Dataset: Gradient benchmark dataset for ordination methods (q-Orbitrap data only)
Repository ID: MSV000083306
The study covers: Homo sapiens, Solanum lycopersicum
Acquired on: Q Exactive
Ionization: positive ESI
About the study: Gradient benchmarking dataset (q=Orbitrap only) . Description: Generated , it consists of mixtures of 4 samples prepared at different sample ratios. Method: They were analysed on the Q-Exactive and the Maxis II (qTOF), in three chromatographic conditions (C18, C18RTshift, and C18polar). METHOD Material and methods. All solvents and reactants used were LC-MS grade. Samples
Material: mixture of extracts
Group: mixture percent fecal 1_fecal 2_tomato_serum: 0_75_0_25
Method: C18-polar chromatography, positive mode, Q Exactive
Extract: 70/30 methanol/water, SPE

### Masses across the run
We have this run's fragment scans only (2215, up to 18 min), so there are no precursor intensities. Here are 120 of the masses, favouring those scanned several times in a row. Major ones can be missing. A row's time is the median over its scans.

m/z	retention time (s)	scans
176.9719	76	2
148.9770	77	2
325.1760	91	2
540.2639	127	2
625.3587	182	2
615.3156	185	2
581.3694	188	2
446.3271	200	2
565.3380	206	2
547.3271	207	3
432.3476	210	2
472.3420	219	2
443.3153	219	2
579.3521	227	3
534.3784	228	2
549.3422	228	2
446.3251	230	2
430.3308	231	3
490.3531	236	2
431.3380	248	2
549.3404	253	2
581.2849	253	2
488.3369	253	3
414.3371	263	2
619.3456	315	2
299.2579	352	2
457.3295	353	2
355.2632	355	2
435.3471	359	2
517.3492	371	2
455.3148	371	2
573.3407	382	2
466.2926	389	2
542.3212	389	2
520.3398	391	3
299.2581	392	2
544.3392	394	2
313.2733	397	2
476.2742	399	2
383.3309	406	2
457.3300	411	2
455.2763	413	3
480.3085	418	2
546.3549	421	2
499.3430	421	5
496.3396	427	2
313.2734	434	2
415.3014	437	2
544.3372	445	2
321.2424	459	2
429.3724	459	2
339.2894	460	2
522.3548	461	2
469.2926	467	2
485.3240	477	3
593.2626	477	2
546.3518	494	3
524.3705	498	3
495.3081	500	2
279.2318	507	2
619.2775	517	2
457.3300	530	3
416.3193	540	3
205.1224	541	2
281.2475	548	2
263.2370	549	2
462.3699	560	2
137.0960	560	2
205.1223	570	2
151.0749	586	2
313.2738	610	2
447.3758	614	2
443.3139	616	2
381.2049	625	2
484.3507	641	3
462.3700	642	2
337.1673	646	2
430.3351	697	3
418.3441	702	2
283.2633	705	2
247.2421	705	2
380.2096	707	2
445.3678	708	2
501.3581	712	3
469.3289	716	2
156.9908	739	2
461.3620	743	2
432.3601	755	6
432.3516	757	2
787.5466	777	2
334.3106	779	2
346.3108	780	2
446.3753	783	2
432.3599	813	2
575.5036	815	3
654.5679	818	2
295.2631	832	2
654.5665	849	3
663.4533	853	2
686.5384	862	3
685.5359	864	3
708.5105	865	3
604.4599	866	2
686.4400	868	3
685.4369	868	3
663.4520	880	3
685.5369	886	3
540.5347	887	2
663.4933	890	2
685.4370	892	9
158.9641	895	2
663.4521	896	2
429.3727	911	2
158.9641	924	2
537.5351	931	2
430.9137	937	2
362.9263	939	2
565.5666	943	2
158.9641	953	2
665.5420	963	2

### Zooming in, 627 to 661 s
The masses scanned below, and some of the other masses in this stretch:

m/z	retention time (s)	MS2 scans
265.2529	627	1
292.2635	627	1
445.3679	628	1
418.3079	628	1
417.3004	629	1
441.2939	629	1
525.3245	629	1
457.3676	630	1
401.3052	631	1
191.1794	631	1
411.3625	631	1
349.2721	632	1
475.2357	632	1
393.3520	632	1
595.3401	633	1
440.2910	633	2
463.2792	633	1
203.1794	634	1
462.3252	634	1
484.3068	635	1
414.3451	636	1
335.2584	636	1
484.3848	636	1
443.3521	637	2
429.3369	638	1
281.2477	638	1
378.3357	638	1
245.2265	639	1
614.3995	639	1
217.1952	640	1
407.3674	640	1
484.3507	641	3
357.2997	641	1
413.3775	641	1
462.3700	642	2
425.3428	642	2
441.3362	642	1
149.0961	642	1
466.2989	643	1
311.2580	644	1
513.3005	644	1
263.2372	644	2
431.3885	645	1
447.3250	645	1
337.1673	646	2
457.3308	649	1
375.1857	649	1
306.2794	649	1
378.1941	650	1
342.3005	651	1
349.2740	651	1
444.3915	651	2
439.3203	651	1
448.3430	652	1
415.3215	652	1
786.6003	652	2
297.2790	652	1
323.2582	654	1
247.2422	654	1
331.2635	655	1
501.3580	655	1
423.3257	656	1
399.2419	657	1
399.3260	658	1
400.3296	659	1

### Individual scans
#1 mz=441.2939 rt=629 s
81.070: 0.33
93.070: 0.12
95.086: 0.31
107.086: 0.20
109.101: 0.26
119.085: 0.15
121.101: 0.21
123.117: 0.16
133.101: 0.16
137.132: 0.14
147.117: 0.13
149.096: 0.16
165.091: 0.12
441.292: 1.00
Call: Low-mass fragments fit 149.096 C10H13O+, 147.117 C11H15+, 137.132 C10H17+, 133.101 C10H13+, 123.117 C9H15+, 121.101 C9H13+, 119.085 C9H11+, 109.101 C8H13+, 107.086 C8H11+, 95.086 C7H11+, 93.070 C7H9+, 81.070 C6H9+.

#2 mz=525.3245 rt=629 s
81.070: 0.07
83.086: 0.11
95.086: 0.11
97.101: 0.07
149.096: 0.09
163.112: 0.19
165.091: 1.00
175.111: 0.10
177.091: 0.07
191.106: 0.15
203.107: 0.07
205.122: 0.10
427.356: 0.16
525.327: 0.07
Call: Low-mass fragments fit 163.112 C11H15O+, 149.096 C10H13O+, 97.101 C7H13+, 95.086 C7H11+, 83.086 C6H11+, 81.070 C6H9+.

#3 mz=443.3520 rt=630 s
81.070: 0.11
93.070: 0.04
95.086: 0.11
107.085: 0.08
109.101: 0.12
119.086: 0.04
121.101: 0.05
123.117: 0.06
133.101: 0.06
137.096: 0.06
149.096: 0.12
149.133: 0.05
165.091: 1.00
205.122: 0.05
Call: Ion formula C29H47O3+; adduct and structure open.
Peak assignments: 205.122 C13H17O2+; 165.091 C10H13O2+; 149.133 C11H17+; 149.096 C10H13O+; 137.096 C9H13O+; 133.101 C10H13+; 123.117 C9H15+; 121.101 C9H13+; 119.086 C9H11+; 109.101 C8H13+; 107.085 C8H11+; 95.086 C7H11+; 93.070 C7H9+; 81.070 C6H9+

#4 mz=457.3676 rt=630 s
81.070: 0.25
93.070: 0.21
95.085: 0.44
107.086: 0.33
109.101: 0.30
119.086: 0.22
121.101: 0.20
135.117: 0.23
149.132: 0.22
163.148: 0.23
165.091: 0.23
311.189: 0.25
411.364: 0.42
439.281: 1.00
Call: Ion C30H49O3+, likely [M+H]+ of C30H48O3; structure open. Class: Prenol lipids.
Peak assignments: 165.091 C10H13O2+; 163.148 C12H19+; 149.132 C11H17+; 135.117 C10H15+; 121.101 C9H13+; 119.086 C9H11+; 109.101 C8H13+; 107.086 C8H11+; 95.085 C7H11+; 93.070 C7H9+; 81.070 C6H9+
Structure candidates for C30H48O3 [M+H]+, most likely first: 0.08 Polpunonic acid, CC1C(=O)CCC2C1(C)CCC1C2(C)CCC2(C)C3CC(C)(C(=O)O)CCC3(C)CCC12C; 0.07 Ursolic acid, CC1CCC2(C(=O)O)CCC3(C)C(=CCC4C5(C)CCC(O)C(C)(C)C5CCC43C)C2C1C; 0.07 Betulinic Acid, C=C(C)C1CCC2(C(=O)O)CCC3(C)C(CCC4C5(C)CCC(O)C(C)(C)C5CCC43C)C12; 0.07 C=C(C)C1CCC2(OC=O)CCC3(C)C(CCC4C5(C)CCC(O)C(C)(C)C5CCC43C)C12; 0.06 Oleanolic acid, CC1(C)CCC2(C(=O)O)CCC3(C)C(=CCC4C5(C)CCC(O)C(C)(C)C5CCC43C)C2C1; 0.65 none of these

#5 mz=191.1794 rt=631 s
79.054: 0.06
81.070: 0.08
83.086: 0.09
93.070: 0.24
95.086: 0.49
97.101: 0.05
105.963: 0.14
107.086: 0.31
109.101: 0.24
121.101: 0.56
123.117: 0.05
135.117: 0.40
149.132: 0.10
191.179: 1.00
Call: Ion formula C14H23+; adduct and structure open.
Peak assignments: 191.179 C14H23+ precursor; 149.132 C11H17+ loss of C3H6; 135.117 C10H15+ loss of C4H8; 123.117 C9H15+ loss of C5H8; 121.101 C9H13+ loss of C5H10; 109.101 C8H13+ loss of C6H10; 107.086 C8H11+ loss of C6H12; 97.101 C7H13+ loss of C7H10; 95.086 C7H11+ loss of C7H12; 93.070 C7H9+ loss of C7H14; 83.086 C6H11+; 81.070 C6H9+; 79.054 C6H7+

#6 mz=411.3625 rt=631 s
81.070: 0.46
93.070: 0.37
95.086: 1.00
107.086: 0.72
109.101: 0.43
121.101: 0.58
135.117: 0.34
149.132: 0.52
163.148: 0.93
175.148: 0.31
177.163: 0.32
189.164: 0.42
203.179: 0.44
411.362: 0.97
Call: Ion formula C29H47O+; adduct and structure open. Class: Prenol lipids.
Peak assignments: 411.362 C29H47O+ precursor; 203.179 C15H23+; 189.164 C14H21+; 177.163 C13H21+; 175.148 C13H19+; 163.148 C12H19+; 149.132 C11H17+; 135.117 C10H15+; 121.101 C9H13+; 109.101 C8H13+; 107.086 C8H11+; 95.086 C7H11+; 93.070 C7H9+; 81.070 C6H9+

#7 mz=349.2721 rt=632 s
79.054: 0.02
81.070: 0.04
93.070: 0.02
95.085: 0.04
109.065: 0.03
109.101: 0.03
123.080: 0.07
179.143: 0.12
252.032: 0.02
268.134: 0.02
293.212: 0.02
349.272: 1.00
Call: Ion formula probably C22H37O3+.
Peak assignments: 349.272 C22H37O3+ precursor; 179.143 C12H19O+; 123.080 C8H11O+; 109.101 C8H13+; 109.065 C7H9O+; 95.085 C7H11+; 93.070 C7H9+; 81.070 C6H9+; 79.054 C6H7+
Structure candidates for C22H36O3 [M+H]+, most likely first: 0.09 CCCC=Cc1oc(CCCCCCCCCCC(=O)O)c(C)c1C; 0.07 12,15-Epoxy-13,14-dimethyleicosa-10,12,14-trienoic acid, CCCCCc1oc(C=CCCCCCCCCC(=O)O)c(C)c1C; 0.84 none of these

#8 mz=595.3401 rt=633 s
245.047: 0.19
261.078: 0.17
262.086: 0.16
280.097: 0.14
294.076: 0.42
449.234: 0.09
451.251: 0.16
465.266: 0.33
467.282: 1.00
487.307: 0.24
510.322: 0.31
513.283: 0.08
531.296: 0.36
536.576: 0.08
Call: No annotation.

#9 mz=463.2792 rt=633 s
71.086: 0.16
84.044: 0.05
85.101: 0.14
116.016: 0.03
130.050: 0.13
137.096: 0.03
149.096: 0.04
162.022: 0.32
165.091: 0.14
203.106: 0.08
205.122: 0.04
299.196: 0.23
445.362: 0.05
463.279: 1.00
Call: Low-mass fragments fit 165.091 C10H13O2+, 149.096 C10H13O+, 137.096 C9H13O+, 130.050 C5H8NO3+, 85.101 C6H13+, 84.044 C4H6NO+, 71.086 C5H11+.

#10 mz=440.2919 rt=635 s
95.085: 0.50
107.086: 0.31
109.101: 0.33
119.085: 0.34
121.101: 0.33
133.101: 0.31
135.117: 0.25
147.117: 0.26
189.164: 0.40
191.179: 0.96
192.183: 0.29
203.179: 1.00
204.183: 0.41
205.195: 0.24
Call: Tentative formulas, best first: C24H43NO4P+, score 0.51. If right, neutral C24H42NO4P, [M+H]+. If C24H43NO4P+: assigned product ions: 205.195 C15H25+, 203.179 C15H23+, 191.179 C14H23+, 189.164 C14H21+, 147.117 C11H15+, 135.117 C10H15+, 133.101 C10H13+, 121.101 C9H13+, 119.085 C9H11+, 109.101 C8H13+, 107.086 C8H11+, 95.085 C7H11+.

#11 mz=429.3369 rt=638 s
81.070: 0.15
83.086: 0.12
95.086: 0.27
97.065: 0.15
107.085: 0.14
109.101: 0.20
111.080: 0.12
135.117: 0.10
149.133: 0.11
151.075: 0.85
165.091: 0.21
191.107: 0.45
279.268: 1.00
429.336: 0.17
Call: Ion formula C28H45O3+; adduct and structure open.
Peak assignments: 429.336 C28H45O3+ precursor; 279.268 C19H35O+; 191.107 C12H15O2+; 165.091 C10H13O2+; 151.075 C9H11O2+; 149.133 C11H17+; 135.117 C10H15+; 111.080 C7H11O+; 109.101 C8H13+; 107.085 C8H11+; 97.065 C6H9O+; 95.086 C7H11+; 83.086 C6H11+; 81.070 C6H9+

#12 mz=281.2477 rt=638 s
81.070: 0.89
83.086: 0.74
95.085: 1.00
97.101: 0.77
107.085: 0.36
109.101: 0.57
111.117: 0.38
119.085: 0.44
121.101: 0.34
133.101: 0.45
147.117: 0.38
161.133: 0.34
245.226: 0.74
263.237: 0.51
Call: Ion formula C18H33O2+; adduct and structure open.
Peak assignments: 263.237 C18H31O+ loss of H2O; 245.226 C18H29+ loss of 2 H2O; 147.117 C11H15+; 133.101 C10H13+; 121.101 C9H13+; 119.085 C9H11+; 111.117 C8H15+; 109.101 C8H13+; 107.085 C8H11+; 97.101 C7H13+; 95.085 C7H11+; 83.086 C6H11+; 81.070 C6H9+

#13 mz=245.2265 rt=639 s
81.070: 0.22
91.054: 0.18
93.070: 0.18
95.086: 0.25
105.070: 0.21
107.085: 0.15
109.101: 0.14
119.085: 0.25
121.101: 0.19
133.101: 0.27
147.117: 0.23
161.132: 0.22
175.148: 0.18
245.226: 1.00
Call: Ion formula C18H29+; adduct and structure open.
Peak assignments: 245.226 C18H29+ precursor; 175.148 C13H19+ loss of C5H10; 161.132 C12H17+ loss of C6H12; 147.117 C11H15+ loss of C7H14; 133.101 C10H13+; 121.101 C9H13+; 119.085 C9H11+; 109.101 C8H13+; 107.085 C8H11+; 105.070 C8H9+; 95.086 C7H11+; 93.070 C7H9+; 91.054 C7H7+; 81.070 C6H9+

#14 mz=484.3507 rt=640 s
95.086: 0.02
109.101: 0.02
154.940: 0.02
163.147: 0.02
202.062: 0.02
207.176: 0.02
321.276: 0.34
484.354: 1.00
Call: Low-mass fragments fit 109.101 C8H13+, 95.086 C7H11+.

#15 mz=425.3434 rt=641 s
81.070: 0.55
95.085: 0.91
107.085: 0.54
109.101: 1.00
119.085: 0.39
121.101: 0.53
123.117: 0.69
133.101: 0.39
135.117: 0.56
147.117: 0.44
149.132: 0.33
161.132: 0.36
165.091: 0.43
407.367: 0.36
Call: Ion formula C29H45O2+; adduct and structure open.
Peak assignments: 165.091 C10H13O2+; 161.132 C12H17+; 149.132 C11H17+; 147.117 C11H15+; 135.117 C10H15+; 133.101 C10H13+; 123.117 C9H15+; 121.101 C9H13+; 119.085 C9H11+; 109.101 C8H13+; 107.085 C8H11+; 95.085 C7H11+; 81.070 C6H9+

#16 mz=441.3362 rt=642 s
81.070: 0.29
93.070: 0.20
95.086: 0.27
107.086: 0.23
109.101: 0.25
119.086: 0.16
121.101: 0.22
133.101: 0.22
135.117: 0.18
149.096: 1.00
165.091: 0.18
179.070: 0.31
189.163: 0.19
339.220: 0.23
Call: Ion formula C29H45O3+; adduct and structure open.
Peak assignments: 189.163 C14H21+; 179.070 C10H11O3+; 165.091 C10H13O2+; 149.096 C10H13O+; 135.117 C10H15+; 133.101 C10H13+; 121.101 C9H13+; 119.086 C9H11+; 109.101 C8H13+; 107.086 C8H11+; 95.086 C7H11+; 93.070 C7H9+; 81.070 C6H9+

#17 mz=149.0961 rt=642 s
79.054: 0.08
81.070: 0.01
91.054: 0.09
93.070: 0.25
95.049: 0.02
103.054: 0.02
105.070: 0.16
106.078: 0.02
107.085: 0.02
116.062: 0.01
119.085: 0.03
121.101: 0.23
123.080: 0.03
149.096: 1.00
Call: Ion formula C10H13O+; adduct and structure open.
Peak assignments: 149.096 C10H13O+ precursor; 123.080 C8H11O+ loss of C2H2; 121.101 C9H13+ loss of CO; 119.085 C9H11+ loss of CH2O; 107.085 C8H11+ loss of C2H2O; 105.070 C8H9+ loss of C2H4O; 103.054 C8H7+ loss of C2H6O; 95.049 C6H7O+ loss of C4H6; 93.070 C7H9+ loss of C3H4O; 91.054 C7H7+ loss of C3H6O; 81.070 C6H9+ loss of C4H4O; 79.054 C6H7+ loss of C4H6O

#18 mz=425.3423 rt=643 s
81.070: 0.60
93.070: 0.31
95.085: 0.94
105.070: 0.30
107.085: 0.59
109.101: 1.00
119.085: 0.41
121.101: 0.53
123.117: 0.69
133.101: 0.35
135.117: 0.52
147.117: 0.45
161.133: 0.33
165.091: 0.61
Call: Ion formula C29H45O2+; adduct and structure open.
Peak assignments: 165.091 C10H13O2+; 161.133 C12H17+; 147.117 C11H15+; 135.117 C10H15+; 133.101 C10H13+; 123.117 C9H15+; 121.101 C9H13+; 119.085 C9H11+; 109.101 C8H13+; 107.085 C8H11+; 105.070 C8H9+; 95.085 C7H11+; 93.070 C7H9+; 81.070 C6H9+

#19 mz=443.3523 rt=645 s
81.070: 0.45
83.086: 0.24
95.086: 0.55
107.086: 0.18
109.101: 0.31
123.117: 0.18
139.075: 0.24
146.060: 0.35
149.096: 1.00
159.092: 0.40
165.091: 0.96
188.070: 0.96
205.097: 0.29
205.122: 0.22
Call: Ion formula probably C29H47O3+. Another ion of the same compound would help confirm this.
Peak assignments: 205.122 C13H17O2+; 165.091 C10H13O2+; 149.096 C10H13O+; 139.075 C8H11O2+; 123.117 C9H15+; 109.101 C8H13+; 107.086 C8H11+; 95.086 C7H11+; 83.086 C6H11+; 81.070 C6H9+

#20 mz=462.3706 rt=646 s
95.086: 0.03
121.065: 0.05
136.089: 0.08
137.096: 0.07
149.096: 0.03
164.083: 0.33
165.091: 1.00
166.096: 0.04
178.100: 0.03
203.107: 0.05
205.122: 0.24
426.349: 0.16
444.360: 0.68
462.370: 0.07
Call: Losses from the precursor: H2O to 444.360, 2 H2O to 426.349. Tentative formulas, best first: C25H53NO4P+, score 0.87; C27H48N3O3+, score 0.09. If right, neutral C25H52NO4P, [M+H]+. If C25H53NO4P+: assigned ions: 444.360 C25H51NO3P+, 137.096 C9H13O+, 121.065 C8H9O+.

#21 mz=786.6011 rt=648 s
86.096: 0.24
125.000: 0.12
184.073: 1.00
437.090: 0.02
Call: PC 36:2, C44H84NO8P, [M+H]+; phosphatidylcholine by its class-specific fragments.
Peak assignments: 184.073 C5H15NO4P+; 125.000 C2H6O4P+; 86.096 C5H12N+

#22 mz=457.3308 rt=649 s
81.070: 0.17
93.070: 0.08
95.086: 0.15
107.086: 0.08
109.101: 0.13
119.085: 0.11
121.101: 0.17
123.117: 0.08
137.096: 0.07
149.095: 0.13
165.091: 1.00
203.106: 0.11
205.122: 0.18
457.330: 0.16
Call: Tentatively CC(=CCCC(C)=CCCC1(C)CCc2c(C)c(O)c(C)c(C)c2O1)CCC=C(CO)CO or a related isomer (C29H44O4, [M+H]+).
Peak assignments: 457.330 C29H45O4+ precursor; 205.122 C13H17O2+; 203.106 C13H15O2+; 165.091 C10H13O2+; 149.095 C10H13O+; 137.096 C9H13O+; 123.117 C9H15+; 121.101 C9H13+; 119.085 C9H11+; 109.101 C8H13+; 107.086 C8H11+; 95.086 C7H11+; 93.070 C7H9+; 81.070 C6H9+
Structure candidates for C29H44O4 [M+H]+, most likely first: 0.15 CC(=CCCC(C)=CCCC1(C)CCc2c(C)c(O)c(C)c(C)c2O1)CCC=C(CO)CO; 0.05 CC(=CCCC1(C)CCc2c(C)c(O)c(C)c(C)c2O1)CCC=C(C)CCCC(C)C(=O)O (in silico); 0.80 none of these

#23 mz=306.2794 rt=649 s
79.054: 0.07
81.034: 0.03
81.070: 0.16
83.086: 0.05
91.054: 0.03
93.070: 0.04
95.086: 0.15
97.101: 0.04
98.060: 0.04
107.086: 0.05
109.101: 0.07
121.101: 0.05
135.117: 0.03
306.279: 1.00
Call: Ion C20H36NO+, likely [M+H]+ of C20H35NO; structure open.
Peak assignments: 306.279 C20H36NO+ precursor; 135.117 C10H15+; 121.101 C9H13+; 109.101 C8H13+; 107.086 C8H11+; 98.060 C5H8NO+; 97.101 C7H13+; 95.086 C7H11+; 93.070 C7H9+; 91.054 C7H7+; 83.086 C6H11+; 81.070 C6H9+; 81.034 C5H5O+; 79.054 C6H7+

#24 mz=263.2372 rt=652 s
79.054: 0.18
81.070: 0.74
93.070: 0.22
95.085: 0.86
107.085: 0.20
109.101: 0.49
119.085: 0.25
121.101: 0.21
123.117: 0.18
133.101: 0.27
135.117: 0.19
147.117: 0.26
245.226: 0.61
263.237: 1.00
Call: Ion formula C18H31O+; adduct and structure open. Class: Fatty Acyls.
Peak assignments: 263.237 C18H31O+ precursor; 245.226 C18H29+ loss of H2O; 147.117 C11H15+; 135.117 C10H15+; 133.101 C10H13+; 123.117 C9H15+; 121.101 C9H13+; 119.085 C9H11+; 109.101 C8H13+; 107.085 C8H11+; 95.085 C7H11+; 93.070 C7H9+; 81.070 C6H9+; 79.054 C6H7+

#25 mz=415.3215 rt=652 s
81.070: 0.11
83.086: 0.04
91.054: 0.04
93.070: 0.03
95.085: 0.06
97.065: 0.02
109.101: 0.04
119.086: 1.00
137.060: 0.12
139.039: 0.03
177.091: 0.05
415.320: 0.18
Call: Ion formula C27H43O3+; adduct and structure open.
Peak assignments: 415.320 C27H43O3+ precursor; 177.091 C11H13O2+; 137.060 C8H9O2+; 119.086 C9H11+; 95.085 C7H11+; 91.054 C7H7+; 83.086 C6H11+; 81.070 C6H9+

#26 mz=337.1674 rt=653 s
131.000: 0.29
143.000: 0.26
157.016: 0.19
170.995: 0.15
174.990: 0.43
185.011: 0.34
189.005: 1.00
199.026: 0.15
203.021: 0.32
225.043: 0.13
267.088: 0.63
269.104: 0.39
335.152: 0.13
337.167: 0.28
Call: Reads as metal adduct ion.

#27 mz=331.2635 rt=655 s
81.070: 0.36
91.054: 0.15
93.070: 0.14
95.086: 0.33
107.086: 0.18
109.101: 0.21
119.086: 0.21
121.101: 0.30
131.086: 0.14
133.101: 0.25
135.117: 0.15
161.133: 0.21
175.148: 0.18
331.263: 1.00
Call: Tentatively the lipid FA 22:4;O (C22H36O3, [M+H-H2O]+).
Peak assignments: 331.263 C22H35O2+ precursor; 175.148 C13H19+; 161.133 C12H17+; 135.117 C10H15+; 133.101 C10H13+; 131.086 C10H11+; 121.101 C9H13+; 119.086 C9H11+; 109.101 C8H13+; 107.086 C8H11+; 95.086 C7H11+; 93.070 C7H9+; 91.054 C7H7+; 81.070 C6H9+

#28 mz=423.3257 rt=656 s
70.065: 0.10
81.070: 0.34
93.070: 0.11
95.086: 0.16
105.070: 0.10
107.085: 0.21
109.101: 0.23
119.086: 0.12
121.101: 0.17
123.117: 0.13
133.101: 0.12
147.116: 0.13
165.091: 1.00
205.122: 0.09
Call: Level 4: C29H43O2+.
Peak assignments: 205.122 C13H17O2+; 165.091 C10H13O2+; 147.116 C11H15+; 133.101 C10H13+; 123.117 C9H15+; 121.101 C9H13+; 119.086 C9H11+; 109.101 C8H13+; 107.085 C8H11+; 105.070 C8H9+; 95.086 C7H11+; 93.070 C7H9+; 81.070 C6H9+

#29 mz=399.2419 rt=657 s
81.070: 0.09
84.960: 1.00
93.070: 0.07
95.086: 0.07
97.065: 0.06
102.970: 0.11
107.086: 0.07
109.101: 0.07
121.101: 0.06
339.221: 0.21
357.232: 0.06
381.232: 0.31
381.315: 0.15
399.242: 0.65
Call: Losses from the precursor: C2H4O2 to 339.221. Low-mass fragments fit 121.101 C9H13+, 109.101 C8H13+, 107.086 C8H11+, 97.065 C6H9O+, 95.086 C7H11+, 93.070 C7H9+, 81.070 C6H9+.

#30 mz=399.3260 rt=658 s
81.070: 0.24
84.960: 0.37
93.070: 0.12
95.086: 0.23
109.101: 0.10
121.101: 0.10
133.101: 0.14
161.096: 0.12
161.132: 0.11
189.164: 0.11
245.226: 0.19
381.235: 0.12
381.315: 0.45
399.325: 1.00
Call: Ion formula C27H43O2+; adduct and structure open.
Peak assignments: 399.325 C27H43O2+ precursor; 381.315 C27H41O+ loss of H2O; 245.226 C18H29+; 189.164 C14H21+; 161.132 C12H17+; 161.096 C11H13O+; 133.101 C10H13+; 121.101 C9H13+; 109.101 C8H13+; 95.086 C7H11+; 93.070 C7H9+; 81.070 C6H9+
Structure candidates, most likely first: 0.20 CC(CCCC(C)(C)O)C1CCC2C3CC=C4CC(=O)C=CC4(C)C3CCC12C as [M+H]+; 0.11 CC(CCCC(C)(C)O)C1CCC2C3C(=O)C=C4C=CCCC4(C)C3CCC12C as [M+H]+; 0.06 Calcitriol, C=C1C(=CC=C2CCCC3(C)C2CCC3C(C)CCCC(C)(C)O)CC(O)CC1O as [M+H-H2O]+; 0.63 none of these

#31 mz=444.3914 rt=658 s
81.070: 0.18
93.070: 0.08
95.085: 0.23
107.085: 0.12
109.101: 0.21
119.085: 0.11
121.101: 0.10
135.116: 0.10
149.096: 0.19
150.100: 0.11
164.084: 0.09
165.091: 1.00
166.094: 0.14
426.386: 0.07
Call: Low-mass fragments fit 165.091 C10H13O2+, 149.096 C10H13O+, 135.116 C10H15+, 121.101 C9H13+, 119.085 C9H11+, 109.101 C8H13+, 107.085 C8H11+, 95.085 C7H11+, 93.070 C7H9+, 81.070 C6H9+.

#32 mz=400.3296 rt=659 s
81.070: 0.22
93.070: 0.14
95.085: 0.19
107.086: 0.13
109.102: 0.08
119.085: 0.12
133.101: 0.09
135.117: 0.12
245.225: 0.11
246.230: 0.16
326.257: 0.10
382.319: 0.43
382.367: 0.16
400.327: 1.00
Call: Ion formula C27H43O2+; adduct and structure open. The selected precursor is its M+1 isotope peak.

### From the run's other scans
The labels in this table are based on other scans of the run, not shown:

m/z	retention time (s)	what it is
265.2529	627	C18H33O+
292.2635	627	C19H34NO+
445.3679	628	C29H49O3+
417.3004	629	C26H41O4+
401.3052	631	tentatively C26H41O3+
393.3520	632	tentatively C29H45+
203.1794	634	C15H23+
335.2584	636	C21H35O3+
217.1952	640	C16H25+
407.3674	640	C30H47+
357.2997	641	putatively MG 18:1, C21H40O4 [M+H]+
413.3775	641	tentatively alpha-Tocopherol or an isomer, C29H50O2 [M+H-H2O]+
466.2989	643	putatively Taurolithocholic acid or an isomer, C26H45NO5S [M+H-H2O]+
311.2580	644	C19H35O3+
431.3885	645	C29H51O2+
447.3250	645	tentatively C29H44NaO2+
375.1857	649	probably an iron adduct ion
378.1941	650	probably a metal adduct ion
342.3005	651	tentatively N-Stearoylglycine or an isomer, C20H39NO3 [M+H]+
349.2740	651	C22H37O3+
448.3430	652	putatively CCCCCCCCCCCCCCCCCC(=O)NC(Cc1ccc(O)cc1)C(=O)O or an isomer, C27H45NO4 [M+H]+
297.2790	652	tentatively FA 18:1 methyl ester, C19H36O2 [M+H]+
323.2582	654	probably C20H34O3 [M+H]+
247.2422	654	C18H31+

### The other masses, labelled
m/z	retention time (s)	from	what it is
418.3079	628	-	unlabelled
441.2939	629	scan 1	unlabelled
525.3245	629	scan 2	unlabelled
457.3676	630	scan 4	probably C30H48O3 [M+H]+
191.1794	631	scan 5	C14H23+
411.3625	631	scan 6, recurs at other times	C29H47O+ (perhaps background, or a peak's tail)
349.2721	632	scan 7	tentatively C22H37O3+
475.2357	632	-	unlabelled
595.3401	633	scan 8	unlabelled
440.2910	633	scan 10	unlabelled
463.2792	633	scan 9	unlabelled
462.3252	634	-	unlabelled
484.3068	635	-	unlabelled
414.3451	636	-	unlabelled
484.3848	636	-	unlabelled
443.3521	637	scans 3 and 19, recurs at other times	C29H47O3+ (perhaps background, or a peak's tail)
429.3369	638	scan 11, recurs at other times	C28H45O3+ (perhaps background, or a peak's tail)
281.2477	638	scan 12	C18H33O2+
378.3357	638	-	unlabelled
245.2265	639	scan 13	C18H29+
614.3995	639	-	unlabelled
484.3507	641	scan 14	unlabelled
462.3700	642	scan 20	unlabelled
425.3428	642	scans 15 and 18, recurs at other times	C29H45O2+ (perhaps background, or a peak's tail)
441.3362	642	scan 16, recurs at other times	C29H45O3+ (perhaps background, or a peak's tail)
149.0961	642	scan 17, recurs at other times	C10H13O+ (perhaps background, or a peak's tail)
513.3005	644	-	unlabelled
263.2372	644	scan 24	C18H31O+
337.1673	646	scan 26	probably a metal adduct ion
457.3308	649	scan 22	tentatively CC(=CCCC(C)=CCCC1(C)CCc2c(C)c(O)c(C)c(C)c2O1)CCC=C(CO)CO or an isomer, C29H44O4 [M+H]+
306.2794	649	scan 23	probably C20H35NO [M+H]+
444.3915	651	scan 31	unlabelled
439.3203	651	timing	probably [M+H-H2O]+ of the molecule that gives 457.3308 (C29H44O4)
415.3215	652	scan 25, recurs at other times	C27H43O3+ (perhaps background, or a peak's tail)
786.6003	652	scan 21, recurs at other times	PC 36:2, C44H84NO8P [M+H]+ (perhaps background, or a peak's tail)
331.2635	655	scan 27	tentatively FA 22:4;O, C22H36O3 [M+H-H2O]+
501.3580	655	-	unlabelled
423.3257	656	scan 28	C29H43O2+
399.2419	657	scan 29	unlabelled
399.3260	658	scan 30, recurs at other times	C27H43O2+ (perhaps background, or a peak's tail)
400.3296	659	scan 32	perhaps an isotope peak of C27H43O2+

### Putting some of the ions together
- At 649 s, 2 masses probably come from one molecule, tentatively CC(=CCCC(C)=CCCC1(C)CCc2c(C)c(O)c(C)c(C)c2O1)CCC=C(CO)CO or an isomer (C29H44O4): 457.3308 [M+H]+ and 439.3203 [M+H-H2O]+.